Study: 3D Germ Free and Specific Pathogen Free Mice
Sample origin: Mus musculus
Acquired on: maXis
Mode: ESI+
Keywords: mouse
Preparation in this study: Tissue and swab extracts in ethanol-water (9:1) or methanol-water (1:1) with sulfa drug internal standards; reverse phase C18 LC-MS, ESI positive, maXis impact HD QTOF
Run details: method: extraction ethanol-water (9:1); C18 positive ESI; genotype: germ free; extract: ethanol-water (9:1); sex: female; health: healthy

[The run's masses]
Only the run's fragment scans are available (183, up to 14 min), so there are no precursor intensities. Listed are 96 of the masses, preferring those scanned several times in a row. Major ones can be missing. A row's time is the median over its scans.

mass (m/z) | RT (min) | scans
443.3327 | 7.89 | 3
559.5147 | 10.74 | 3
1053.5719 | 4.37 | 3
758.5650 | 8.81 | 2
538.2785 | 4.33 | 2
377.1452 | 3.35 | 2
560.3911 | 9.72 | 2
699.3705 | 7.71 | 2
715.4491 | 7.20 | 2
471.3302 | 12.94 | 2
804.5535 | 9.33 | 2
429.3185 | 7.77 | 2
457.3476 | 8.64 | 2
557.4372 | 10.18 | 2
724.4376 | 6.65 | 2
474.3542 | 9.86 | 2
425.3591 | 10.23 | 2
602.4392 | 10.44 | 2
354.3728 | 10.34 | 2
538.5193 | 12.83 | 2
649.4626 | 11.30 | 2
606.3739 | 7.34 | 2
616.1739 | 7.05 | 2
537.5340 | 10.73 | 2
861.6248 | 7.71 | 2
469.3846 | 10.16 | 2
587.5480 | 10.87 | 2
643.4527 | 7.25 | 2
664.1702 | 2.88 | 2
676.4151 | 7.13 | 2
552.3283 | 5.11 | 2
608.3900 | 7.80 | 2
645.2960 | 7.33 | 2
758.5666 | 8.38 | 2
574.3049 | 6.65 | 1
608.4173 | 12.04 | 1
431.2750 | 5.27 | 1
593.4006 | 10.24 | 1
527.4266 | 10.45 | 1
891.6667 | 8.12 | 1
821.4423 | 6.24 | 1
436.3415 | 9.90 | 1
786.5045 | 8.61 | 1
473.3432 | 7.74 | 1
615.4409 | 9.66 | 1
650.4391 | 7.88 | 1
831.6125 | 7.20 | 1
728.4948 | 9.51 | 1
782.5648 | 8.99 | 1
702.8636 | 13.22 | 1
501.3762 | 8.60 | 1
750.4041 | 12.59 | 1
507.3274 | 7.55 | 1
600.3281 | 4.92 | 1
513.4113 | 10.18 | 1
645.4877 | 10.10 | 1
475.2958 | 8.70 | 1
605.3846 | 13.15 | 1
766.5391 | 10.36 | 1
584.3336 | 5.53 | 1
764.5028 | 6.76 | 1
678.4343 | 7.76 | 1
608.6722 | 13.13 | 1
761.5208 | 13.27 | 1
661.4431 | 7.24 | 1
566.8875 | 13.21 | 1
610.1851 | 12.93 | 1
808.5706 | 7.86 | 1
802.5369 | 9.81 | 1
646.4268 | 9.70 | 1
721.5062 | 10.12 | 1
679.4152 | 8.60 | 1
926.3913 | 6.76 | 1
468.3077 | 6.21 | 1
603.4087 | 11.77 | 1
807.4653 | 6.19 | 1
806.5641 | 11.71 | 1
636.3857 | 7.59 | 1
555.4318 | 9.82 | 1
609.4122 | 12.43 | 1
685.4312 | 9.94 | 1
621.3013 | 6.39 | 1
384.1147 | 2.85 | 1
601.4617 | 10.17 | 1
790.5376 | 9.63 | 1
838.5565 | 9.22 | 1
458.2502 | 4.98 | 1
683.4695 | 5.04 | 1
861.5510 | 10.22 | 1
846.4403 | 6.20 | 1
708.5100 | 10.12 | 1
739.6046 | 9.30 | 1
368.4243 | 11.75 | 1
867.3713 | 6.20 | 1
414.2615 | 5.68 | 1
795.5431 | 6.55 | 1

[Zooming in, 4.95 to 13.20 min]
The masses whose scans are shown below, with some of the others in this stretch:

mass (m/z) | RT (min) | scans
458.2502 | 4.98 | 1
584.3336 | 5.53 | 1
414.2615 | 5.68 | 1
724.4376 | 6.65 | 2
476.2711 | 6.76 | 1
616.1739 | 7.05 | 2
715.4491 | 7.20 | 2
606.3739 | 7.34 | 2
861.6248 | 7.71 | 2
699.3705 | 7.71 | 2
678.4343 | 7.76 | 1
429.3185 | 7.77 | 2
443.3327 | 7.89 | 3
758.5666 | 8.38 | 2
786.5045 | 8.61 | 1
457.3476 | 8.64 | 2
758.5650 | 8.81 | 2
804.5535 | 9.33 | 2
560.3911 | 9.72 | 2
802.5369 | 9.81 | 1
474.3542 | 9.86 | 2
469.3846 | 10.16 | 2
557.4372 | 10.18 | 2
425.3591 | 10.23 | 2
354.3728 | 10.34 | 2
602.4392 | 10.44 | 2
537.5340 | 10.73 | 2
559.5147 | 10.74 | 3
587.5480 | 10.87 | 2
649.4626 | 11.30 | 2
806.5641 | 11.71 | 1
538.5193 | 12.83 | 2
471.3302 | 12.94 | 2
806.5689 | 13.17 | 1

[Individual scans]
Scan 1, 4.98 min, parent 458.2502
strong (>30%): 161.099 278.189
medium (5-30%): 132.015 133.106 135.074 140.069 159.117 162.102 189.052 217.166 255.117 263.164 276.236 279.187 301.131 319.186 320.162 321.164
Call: Losses from the precursor: C6H12O6 to 278.189. Small ions: 159.117 C12H15+.

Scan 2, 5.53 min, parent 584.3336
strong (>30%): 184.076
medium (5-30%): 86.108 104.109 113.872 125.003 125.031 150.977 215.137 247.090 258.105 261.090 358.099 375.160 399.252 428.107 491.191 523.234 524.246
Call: Ion formula C30H51NO8P+; adduct and structure open. (p = 0.91) Class: Glycerophospholipids.

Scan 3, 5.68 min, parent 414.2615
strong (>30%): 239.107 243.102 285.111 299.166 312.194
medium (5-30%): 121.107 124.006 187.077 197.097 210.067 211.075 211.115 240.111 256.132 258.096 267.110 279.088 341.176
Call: Ion formula probably C25H36NO4+. A better scan would help confirm this.

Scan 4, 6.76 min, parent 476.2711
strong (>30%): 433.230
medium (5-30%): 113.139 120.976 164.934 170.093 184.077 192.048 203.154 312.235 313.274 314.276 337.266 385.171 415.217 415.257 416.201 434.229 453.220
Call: Ion formula C21H44NNaO7P+; adduct and structure open. A better scan would help confirm this.

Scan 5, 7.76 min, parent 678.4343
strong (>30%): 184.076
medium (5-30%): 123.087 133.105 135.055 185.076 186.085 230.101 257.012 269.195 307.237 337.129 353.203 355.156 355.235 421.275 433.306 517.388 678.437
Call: A weak lead: PS 28:1, C34H64NO10P, [M+H]+. (p = 0.57).
Fragment ions: m/z 230.101 C10H16NO5+; m/z 337.129 C17H21O7+; m/z 433.306 C23H46O5P+; m/z 517.388 C32H53O5+; m/z 678.437 precursor

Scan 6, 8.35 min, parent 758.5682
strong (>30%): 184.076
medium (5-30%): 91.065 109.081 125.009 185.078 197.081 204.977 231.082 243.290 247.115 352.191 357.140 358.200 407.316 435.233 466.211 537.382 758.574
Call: C42H81NO8P+; most likely C42H80NO8P as [M+H]+. No structure assigned. (p = 0.95).
Fragment ions: m/z 197.081 C10H13O4+; m/z 352.191 C22H26NO3+; m/z 407.316 C25H43O4+; m/z 758.574 precursor

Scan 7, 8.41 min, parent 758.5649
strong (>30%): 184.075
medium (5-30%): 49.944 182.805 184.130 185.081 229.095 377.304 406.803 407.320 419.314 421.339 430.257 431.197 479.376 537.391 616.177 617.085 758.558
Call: Level 3: PC 34:2 | C42H80NO8P | [M+H]+.
Fragment ions: m/z 229.095 C10H15NO5+•; m/z 377.304 C24H41O3+; m/z 407.320 C28H41NO+•; m/z 419.314 C26H43O4+; m/z 430.257 C18H41NO8P+; m/z 537.391 C28H58O7P+

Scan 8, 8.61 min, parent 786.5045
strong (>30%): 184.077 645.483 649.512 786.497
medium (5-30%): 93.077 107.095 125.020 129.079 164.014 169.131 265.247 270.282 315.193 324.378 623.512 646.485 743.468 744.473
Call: Ion formula C43H74NNaO8P+; adduct and structure open. Another ion of the same compound would help confirm this. (p = 0.95).
Fragment ions: m/z 744.473 C41H70NaO8P+•; m/z 786.497 precursor

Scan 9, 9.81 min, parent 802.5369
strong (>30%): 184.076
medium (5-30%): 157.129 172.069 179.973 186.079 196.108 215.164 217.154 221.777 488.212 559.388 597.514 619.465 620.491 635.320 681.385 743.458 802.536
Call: Ion formula probably C46H77NO8P+. (p = 0.87). Class: Glycerophospholipids.
Fragment ions: m/z 215.164 C12H23O3+; m/z 559.388 C34H56O4P+; m/z 802.536 precursor

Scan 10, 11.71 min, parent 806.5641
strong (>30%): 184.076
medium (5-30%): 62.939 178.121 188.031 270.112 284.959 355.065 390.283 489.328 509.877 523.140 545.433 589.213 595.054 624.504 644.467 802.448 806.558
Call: Ion formula probably C46H81NO8P+. A better scan would help confirm this.

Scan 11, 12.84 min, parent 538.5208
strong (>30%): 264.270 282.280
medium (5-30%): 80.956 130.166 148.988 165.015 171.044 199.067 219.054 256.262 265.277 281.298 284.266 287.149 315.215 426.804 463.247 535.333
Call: [M+H]+ of Cer 18:1;O2/16:0, C34H67NO3 (rule-based lipid annotation). Double-bond positions are not determined.
Fragment ions: m/z 256.262 C16H34NO+; m/z 264.270 C18H34N+; m/z 282.280 C18H36NO+

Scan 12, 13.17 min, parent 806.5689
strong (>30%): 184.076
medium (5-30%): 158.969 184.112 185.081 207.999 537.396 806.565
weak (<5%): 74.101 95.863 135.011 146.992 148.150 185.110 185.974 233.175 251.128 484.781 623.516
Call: Likely the lipid PC 38:6 (C46H80NO8P, [M+H]+). (p = 0.74).
Fragment ions: m/z 158.969 CH4O7P+; m/z 184.112 C13H14N+; m/z 537.396 C35H53O4+; m/z 806.565 precursor

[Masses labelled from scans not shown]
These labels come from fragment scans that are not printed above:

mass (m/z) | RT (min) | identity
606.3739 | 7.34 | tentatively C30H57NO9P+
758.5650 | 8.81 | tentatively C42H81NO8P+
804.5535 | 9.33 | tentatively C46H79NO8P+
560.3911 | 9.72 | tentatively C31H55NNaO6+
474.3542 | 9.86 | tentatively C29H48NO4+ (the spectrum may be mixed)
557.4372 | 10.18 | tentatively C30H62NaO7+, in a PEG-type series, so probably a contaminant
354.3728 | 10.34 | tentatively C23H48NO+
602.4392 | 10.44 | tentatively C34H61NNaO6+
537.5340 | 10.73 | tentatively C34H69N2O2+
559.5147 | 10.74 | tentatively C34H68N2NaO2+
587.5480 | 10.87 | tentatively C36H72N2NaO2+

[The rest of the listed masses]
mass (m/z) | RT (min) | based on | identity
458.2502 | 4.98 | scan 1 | unlabelled
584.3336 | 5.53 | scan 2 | C30H51NO8P+
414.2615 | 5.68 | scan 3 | tentatively C25H36NO4+
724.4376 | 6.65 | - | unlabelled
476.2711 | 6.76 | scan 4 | probably C21H44NNaO7P+
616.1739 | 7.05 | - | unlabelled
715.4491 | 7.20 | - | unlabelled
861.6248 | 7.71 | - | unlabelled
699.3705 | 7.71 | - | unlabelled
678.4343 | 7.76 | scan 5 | tentatively PS 28:1, C34H64NO10P [M+H]+
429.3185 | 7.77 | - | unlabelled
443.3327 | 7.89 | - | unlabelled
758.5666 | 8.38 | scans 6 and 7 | PC 34:2, C42H80NO8P [M+H]+
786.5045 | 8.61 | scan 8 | probably C43H74NNaO8P+
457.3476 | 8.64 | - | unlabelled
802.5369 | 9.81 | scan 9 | tentatively C46H77NO8P+
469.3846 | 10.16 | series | likely a PEG-type polymer or detergent, one of a series with steps of C2H4O
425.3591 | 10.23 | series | likely a PEG-type polymer or detergent, one of a series with steps of C2H4O
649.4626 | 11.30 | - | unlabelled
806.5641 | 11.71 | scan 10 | tentatively C46H81NO8P+
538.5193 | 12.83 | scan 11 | Cer 18:1;O2/16:0, C34H67NO3 [M+H]+
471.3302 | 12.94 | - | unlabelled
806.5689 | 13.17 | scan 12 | likely PC 38:6, C46H80NO8P [M+H]+